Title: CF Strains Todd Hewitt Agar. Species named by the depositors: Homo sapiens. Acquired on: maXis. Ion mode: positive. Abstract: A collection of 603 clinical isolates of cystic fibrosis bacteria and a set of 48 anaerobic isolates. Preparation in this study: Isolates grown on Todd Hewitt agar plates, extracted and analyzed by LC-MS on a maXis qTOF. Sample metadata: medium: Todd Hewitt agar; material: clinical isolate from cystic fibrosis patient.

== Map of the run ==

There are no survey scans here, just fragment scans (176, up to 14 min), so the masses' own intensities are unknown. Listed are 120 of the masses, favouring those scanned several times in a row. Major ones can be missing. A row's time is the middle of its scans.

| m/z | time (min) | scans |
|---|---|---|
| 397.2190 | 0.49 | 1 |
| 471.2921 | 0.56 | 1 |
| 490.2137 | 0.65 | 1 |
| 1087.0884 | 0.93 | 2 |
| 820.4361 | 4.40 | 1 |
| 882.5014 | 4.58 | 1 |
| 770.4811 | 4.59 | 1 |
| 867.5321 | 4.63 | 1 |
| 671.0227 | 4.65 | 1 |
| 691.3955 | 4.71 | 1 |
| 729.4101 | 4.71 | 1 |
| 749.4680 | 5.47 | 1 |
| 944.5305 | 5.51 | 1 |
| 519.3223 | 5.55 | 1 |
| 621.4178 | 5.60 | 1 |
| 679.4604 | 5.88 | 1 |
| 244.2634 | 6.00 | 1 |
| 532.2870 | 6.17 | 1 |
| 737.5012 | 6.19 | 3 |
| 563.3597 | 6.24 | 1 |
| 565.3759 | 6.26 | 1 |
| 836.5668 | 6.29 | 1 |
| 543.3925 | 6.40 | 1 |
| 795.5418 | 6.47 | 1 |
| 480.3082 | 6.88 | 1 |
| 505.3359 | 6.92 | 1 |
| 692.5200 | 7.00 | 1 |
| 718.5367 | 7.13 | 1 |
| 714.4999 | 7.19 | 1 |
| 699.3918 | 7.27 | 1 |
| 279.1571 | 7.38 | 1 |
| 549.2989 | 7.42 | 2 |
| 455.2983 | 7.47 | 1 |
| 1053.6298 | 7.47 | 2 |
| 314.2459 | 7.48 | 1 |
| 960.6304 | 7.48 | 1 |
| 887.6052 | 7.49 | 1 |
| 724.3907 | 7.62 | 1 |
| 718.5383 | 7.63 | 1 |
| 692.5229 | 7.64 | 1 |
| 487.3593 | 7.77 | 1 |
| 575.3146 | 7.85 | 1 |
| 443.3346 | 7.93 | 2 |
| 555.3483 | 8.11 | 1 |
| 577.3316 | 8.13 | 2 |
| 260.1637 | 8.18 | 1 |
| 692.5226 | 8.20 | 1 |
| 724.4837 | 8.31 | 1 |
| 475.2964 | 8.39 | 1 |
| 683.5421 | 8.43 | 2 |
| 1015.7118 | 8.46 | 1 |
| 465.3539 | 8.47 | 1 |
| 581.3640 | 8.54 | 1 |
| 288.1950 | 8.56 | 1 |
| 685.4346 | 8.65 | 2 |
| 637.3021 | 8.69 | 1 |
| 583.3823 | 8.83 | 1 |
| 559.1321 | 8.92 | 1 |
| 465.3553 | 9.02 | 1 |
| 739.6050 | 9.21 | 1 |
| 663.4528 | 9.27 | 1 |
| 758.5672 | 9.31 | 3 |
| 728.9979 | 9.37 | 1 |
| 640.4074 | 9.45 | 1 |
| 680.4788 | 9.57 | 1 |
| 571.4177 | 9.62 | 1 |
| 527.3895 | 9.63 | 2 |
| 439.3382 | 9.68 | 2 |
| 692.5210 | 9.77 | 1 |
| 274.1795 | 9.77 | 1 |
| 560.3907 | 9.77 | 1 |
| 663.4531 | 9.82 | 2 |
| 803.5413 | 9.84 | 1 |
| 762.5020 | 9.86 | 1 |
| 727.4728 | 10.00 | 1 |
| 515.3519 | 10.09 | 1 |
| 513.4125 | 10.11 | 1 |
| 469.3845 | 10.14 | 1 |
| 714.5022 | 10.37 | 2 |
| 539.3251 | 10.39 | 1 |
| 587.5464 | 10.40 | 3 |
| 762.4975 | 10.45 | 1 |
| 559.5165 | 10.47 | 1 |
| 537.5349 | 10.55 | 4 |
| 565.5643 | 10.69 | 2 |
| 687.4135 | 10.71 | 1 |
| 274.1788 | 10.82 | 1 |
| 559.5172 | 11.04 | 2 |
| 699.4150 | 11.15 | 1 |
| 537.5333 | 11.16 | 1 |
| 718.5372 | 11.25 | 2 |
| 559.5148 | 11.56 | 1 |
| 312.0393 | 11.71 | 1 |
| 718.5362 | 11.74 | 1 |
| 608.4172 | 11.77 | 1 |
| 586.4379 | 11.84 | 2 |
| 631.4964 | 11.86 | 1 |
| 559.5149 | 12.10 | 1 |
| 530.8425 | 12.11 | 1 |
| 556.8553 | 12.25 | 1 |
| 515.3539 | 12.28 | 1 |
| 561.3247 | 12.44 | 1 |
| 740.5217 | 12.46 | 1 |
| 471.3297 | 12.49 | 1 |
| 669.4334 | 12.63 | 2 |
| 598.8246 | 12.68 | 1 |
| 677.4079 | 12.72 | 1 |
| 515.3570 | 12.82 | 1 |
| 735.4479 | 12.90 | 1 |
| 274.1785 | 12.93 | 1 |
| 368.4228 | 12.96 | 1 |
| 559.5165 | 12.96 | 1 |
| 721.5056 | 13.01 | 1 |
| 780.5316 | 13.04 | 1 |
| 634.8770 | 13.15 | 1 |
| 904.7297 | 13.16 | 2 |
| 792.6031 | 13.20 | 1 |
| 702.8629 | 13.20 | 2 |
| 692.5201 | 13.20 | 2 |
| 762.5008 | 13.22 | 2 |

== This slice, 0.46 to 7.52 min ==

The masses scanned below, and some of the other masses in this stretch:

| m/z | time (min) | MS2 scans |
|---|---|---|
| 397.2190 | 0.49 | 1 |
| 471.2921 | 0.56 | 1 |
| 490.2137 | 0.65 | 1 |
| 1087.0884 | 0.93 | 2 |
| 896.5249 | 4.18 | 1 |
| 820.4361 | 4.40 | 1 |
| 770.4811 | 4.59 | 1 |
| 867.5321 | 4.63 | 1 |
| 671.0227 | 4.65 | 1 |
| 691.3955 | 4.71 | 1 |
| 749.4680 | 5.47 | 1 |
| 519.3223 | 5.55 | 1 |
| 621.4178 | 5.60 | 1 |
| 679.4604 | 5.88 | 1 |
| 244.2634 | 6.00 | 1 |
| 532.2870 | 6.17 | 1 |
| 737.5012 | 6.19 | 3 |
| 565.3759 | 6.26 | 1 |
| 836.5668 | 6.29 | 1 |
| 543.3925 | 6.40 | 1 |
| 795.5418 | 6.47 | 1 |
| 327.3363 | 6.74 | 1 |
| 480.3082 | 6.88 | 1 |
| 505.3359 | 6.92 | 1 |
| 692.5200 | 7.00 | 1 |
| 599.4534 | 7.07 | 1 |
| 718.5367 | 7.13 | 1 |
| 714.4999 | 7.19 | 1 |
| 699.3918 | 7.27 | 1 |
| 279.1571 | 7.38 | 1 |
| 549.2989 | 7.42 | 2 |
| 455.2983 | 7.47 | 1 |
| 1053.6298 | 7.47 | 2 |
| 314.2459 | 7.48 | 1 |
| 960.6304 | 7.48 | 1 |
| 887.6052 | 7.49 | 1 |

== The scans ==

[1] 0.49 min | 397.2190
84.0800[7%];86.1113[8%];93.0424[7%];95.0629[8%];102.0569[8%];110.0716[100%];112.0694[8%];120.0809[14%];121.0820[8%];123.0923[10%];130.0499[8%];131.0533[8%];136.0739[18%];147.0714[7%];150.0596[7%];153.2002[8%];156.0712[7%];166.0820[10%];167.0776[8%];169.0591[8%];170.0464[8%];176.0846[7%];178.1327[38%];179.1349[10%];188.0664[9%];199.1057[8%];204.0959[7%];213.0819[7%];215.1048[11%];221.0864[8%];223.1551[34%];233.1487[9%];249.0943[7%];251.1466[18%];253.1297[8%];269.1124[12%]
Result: [M+H]+ of C17H28N6O5; a weak lead is CC(C)CC(NC(=O)C(N)Cc1cnc[nH]1)C(=O)NC(CCC(N)=O)C(=O)O or something close to it. This scan alone may not settle the call. (p = 0.51).
Peak assignments:
- 269.1124 = C12H17N2O5+
- 253.1297 = C11H17N4O3+
- 249.0943 = C6H13N6O5+
- 221.0864 = C6H13N4O5+
- 188.0664 = C6H10N3O4+
- 178.1327 = C10H16N3+
- 166.0820 = C4H12N3O4+
- 130.0499 = C5H8NO3+
- 123.0923 = C7H11N2+
- 120.0809 = C8H10N+
- 110.0716 = C5H8N3+
- 84.0800 = C5H10N+
Possible structures for C17H28N6O5 [M+H]+ (probability):
- CC(C)CC(NC(=O)C(N)Cc1cnc[nH]1)C(=O)NC(CCC(N)=O)C(=O)O: 0.08
- CCC(C)C(NC(=O)C(N)Cc1cnc[nH]1)C(=O)NC(CCC(N)=O)C(=O)O: 0.03
- other: 0.89

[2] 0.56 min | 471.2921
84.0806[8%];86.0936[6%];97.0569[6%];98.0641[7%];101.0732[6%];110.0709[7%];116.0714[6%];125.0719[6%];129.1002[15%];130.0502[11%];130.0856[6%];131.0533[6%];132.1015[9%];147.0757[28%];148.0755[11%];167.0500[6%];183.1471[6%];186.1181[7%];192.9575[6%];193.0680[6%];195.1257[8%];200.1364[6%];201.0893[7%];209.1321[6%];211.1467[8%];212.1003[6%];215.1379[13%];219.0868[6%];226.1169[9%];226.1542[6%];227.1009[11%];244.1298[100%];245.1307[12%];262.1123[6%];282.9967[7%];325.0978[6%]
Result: C21H39N6O6+; most likely C21H38N6O6 as [M+H]+. No structure assigned. This scan alone may not settle the call. (p = 0.84).
Peak assignments:
- 262.1123 = C8H16N5O5+
- 227.1009 = C10H15N2O4+
- 226.1542 = C11H20N3O2+
- 226.1169 = C10H16N3O3+
- 215.1379 = C10H19N2O3+
- 211.1467 = C16H19+
- 209.1321 = C16H17+
- 167.0500 = C12H7O+
- 148.0755 = C9H10NO+
- 147.0757 = C5H11N2O3+
- 132.1015 = C6H14NO2+
- 130.0856 = C6H12NO2+
- 130.0502 = C5H8NO3+
- 116.0714 = C5H10NO2+
- 110.0709 = C5H8N3+
- 84.0806 = C5H10N+
Possible structures for C21H38N6O6 [M+H]+ (probability):
- CC(C)C(NC(=O)C(N)CCCCN)C(=O)N1CCCC1C(=O)NC(CCC(N)=O)C(=O)O (in silico): 0.14
- other: 0.86

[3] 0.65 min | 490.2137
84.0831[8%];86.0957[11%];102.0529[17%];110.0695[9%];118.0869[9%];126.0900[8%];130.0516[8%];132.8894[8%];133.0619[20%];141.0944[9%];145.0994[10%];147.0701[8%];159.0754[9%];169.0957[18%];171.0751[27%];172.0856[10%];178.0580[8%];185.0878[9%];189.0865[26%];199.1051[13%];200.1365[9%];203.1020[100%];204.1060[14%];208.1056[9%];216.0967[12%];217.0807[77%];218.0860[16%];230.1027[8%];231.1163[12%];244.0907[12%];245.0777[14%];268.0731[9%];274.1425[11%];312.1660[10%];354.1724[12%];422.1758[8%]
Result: By mass alone: 118.0869 C5H12NO2+, 86.0957 C5H12N+. No confident formula. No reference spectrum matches.

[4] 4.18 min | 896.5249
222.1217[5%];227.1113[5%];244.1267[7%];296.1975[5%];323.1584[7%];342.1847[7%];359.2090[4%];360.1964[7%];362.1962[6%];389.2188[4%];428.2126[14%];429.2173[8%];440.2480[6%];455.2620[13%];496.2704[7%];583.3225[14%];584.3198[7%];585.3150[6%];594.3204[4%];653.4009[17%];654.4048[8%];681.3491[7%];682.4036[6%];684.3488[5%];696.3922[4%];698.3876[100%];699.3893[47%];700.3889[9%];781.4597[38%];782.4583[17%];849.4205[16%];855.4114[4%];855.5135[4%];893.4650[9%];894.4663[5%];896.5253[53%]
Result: Tentative composition C45H70N9O10+. (p = 0.56)

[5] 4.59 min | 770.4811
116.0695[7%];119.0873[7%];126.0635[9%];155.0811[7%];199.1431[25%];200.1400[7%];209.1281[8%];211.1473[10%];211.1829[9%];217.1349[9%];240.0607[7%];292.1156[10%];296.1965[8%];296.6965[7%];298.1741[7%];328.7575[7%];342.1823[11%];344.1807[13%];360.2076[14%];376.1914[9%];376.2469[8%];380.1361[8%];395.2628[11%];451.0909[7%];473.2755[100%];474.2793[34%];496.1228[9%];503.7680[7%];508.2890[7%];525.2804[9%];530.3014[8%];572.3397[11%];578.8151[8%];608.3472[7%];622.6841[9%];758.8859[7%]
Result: C40H64N7O8+; most likely C40H63N7O8 as [M+H]+. No structure assigned. This scan alone may not settle the call. (p = 0.79).
Peak assignments:
- 296.1965 = C15H26N3O3+
- 211.1473 = C16H19+
- 209.1281 = C11H17N2O2+
- 199.1431 = C10H19N2O2+
- 155.0811 = C7H11N2O2+
- 116.0695 = C5H10NO2+
Possible structures for C40H63N7O8 [M+H]+ (probability):
- CC(C)CC(NC(=O)C(Cc1ccccc1)NC(=O)C1CCCN1C(=O)C1CCCN1C(=O)C(NC(=O)C(NC(=O)C(N)C(C)C)C(C)C)C(C)C)C(=O)O (in silico): 0.11
- other: 0.89

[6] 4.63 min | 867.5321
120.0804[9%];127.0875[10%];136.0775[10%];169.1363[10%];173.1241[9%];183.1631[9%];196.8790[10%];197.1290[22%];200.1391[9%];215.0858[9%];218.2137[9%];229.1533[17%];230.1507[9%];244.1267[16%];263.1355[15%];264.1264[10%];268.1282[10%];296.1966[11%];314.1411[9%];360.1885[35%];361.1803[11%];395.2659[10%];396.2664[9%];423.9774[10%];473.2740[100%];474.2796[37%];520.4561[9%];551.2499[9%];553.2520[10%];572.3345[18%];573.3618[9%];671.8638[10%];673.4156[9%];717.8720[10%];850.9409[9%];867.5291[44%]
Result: C45H71N8O9+; most likely C45H70N8O9 as [M+H]+. No structure assigned. This scan alone may not settle the call. (p = 0.75).
Peak assignments:
- 867.5291 = precursor
- 551.2499 = C29H35N4O7+
- 296.1966 = C15H26N3O3+
- 229.1533 = C11H21N2O3+
- 200.1391 = C9H18N3O2+
- 197.1290 = C10H17N2O2+
- 127.0875 = C6H11N2O+
- 120.0804 = C8H10N+

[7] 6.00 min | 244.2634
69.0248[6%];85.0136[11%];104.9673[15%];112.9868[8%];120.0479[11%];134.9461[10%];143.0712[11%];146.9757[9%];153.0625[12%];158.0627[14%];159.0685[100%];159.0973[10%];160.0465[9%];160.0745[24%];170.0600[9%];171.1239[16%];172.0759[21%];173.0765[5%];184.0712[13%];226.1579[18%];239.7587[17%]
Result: Tentative composition C15H34NO+. Much of the strong signal is not assigned to this ion.

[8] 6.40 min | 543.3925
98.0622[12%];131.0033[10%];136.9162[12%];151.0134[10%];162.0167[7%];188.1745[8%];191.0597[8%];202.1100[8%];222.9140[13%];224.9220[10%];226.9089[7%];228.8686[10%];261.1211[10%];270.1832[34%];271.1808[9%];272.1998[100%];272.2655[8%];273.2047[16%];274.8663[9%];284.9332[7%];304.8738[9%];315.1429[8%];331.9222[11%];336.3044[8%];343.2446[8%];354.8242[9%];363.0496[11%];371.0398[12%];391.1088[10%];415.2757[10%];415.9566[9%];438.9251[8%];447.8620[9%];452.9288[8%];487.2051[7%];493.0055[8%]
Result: Tentative composition C36H51N2O2+. This scan alone may not settle the call. (p = 0.79).
Peak assignments:
- 415.2757 = C28H35N2O+
- 272.1998 = C18H26NO+
- 271.1808 = C17H23N2O+
- 270.1832 = C18H24NO+
- 191.0597 = C13H7N2+

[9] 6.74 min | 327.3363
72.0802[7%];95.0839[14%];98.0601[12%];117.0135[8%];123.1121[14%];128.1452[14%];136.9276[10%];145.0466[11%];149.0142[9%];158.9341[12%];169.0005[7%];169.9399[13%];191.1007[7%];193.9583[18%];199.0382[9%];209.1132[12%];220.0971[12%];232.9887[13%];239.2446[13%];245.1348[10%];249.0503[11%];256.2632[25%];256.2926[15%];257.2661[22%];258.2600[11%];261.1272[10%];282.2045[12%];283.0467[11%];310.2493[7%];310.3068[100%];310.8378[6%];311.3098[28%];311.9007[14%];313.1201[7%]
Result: C20H43N2O+; most likely C20H42N2O as [M+H]+. No structure assigned. Much of the strong signal is not assigned to this ion.

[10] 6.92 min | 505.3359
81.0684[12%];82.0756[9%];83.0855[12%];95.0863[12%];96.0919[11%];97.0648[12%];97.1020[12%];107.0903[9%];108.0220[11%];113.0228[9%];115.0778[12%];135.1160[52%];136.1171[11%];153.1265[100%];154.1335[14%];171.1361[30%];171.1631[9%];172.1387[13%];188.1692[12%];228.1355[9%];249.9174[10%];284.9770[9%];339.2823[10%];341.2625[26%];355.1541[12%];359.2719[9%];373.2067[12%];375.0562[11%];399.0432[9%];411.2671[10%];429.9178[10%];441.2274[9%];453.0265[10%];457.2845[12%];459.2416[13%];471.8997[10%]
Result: [M+H]+ of C26H48O9; a weak lead is Rha-C10-C10, CCCCCCCC(CC(=O)O)OC(=O)CC(CCCCCCC)OC1OC(C)C(O)C(O)C1O or something close to it. (p = 0.58).
Peak assignments:
- 171.1361 = C10H19O2+
- 153.1265 = C10H17O+
- 135.1160 = C10H15+
- 113.0228 = C5H5O3+
- 97.1020 = C7H13+
- 97.0648 = C6H9O+
- 95.0863 = C7H11+
- 83.0855 = C6H11+
- 81.0684 = C6H9+
Possible structures for C26H48O9 [M+H]+ (probability):
- Rha-C10-C10, CCCCCCCC(CC(=O)O)OC(=O)CC(CCCCCCC)OC1OC(C)C(O)C(O)C1O: 0.31
- CCCCCCCCCCCC(CC(=O)OC(CCC)CC(=O)O)OC1OC(C)C(O)C(O)C1O: 0.05
- CCCCCCCCCCCC(CC(=O)O)OC(=O)CC(CCC)OC1OC(C)C(O)C(O)C1O: 0.03
- other: 0.61

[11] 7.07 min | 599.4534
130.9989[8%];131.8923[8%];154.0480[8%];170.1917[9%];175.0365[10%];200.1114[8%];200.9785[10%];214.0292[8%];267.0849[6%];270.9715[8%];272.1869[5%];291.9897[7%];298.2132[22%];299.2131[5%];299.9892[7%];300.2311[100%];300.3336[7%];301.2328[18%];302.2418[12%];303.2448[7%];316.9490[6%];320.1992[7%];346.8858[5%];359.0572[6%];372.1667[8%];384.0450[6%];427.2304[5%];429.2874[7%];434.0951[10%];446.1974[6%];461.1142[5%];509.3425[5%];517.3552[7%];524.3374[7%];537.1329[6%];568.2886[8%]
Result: Tentative composition C40H59N2O2+. This scan alone may not settle the call. (p = 0.76).
Peak assignments:
- 429.2874 = C29H37N2O+
- 320.1992 = C22H26NO+
- 300.2311 = C20H30NO+
- 299.2131 = C19H27N2O+
- 298.2132 = C20H28NO+

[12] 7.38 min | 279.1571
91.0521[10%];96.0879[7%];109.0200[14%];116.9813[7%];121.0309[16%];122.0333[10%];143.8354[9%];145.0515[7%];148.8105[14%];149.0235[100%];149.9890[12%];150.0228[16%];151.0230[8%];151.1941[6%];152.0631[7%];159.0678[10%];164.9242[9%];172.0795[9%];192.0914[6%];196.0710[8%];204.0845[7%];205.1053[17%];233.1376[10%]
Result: C16H23O4+; most likely C16H22O4 as [M+H]+. No structure assigned. This scan alone may not settle the call. (p = 0.77).
Peak assignments:
- 149.0235 = C8H5O3+

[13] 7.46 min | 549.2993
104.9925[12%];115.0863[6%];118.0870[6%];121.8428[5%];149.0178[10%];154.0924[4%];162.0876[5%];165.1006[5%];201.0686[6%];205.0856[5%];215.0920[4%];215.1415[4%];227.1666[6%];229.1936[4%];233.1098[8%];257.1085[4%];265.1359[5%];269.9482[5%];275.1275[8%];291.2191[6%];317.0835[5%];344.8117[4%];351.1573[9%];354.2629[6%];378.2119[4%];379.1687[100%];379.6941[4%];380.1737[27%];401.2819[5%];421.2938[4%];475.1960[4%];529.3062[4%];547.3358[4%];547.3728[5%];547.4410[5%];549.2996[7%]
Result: By mass alone: 118.0870 C5H12NO2+, 115.0863 C5H11N2O+. Candidate ion formulas, none certain: C29H45N2O6S+, score 0.11. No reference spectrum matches.

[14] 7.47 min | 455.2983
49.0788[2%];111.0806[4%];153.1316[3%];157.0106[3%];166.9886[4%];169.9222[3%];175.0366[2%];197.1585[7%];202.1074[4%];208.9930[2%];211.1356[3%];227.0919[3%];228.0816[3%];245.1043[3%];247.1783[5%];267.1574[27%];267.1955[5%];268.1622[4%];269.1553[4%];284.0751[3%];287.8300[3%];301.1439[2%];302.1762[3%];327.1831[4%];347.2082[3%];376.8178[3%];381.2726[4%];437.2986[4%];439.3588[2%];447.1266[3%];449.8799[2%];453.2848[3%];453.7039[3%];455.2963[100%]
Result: Tentative composition C23H44NaO7+. This scan alone may not settle the call.

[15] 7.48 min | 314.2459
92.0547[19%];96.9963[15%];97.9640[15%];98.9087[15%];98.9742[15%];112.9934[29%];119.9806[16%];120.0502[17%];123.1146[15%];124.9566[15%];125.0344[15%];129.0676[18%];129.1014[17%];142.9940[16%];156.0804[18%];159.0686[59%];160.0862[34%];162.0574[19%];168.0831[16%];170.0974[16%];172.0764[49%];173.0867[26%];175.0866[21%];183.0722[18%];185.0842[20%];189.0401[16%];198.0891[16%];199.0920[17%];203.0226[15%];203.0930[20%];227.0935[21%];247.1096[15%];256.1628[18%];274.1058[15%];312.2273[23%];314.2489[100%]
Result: Composition C21H32NO+; not identified further. This scan alone may not settle the call. Much of the strong signal is not assigned to this ion.

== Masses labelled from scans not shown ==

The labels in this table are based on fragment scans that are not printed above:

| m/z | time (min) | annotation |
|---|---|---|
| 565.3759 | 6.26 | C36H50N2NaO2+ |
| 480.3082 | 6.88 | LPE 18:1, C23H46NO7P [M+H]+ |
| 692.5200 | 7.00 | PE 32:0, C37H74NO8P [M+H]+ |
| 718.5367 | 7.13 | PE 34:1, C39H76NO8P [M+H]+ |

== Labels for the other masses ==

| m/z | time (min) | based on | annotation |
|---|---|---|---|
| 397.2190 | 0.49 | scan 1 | tentatively CC(C)CC(NC(=O)C(N)Cc1cnc[nH]1)C(=O)NC(CCC(N)=O)C(=O)O or an isomer, C17H28N6O5 [M+H]+ |
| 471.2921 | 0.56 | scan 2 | probably C21H38N6O6 [M+H]+ |
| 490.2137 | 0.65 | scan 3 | unassigned |
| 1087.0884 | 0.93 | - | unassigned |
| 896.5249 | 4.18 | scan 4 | tentatively C45H70N9O10+ |
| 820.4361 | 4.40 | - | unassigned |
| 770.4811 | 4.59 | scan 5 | probably C40H63N7O8 [M+H]+ |
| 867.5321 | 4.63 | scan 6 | probably C45H70N8O9 [M+H]+ |
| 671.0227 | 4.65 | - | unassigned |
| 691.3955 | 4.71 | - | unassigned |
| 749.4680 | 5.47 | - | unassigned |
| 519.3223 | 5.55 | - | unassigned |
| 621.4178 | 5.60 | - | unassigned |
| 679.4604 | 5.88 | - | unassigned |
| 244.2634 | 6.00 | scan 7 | tentatively C15H34NO+ (the spectrum may be mixed) |
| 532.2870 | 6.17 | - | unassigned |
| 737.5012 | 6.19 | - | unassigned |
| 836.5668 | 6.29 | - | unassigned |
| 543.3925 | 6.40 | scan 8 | tentatively C36H51N2O2+ |
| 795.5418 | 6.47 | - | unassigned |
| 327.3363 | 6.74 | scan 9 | probably C20H42N2O [M+H]+ (the spectrum may be mixed) |
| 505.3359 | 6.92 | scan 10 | tentatively Rha-C10-C10 or an isomer, C26H48O9 [M+H]+ |
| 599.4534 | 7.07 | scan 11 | tentatively C40H59N2O2+ |
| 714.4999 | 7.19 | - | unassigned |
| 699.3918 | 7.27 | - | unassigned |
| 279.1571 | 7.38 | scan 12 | probably C16H22O4 [M+H]+ |
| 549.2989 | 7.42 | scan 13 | unassigned |
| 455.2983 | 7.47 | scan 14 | tentatively C23H44NaO7+ |
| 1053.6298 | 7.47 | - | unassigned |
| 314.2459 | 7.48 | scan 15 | probably C21H32NO+ (the spectrum may be mixed) |
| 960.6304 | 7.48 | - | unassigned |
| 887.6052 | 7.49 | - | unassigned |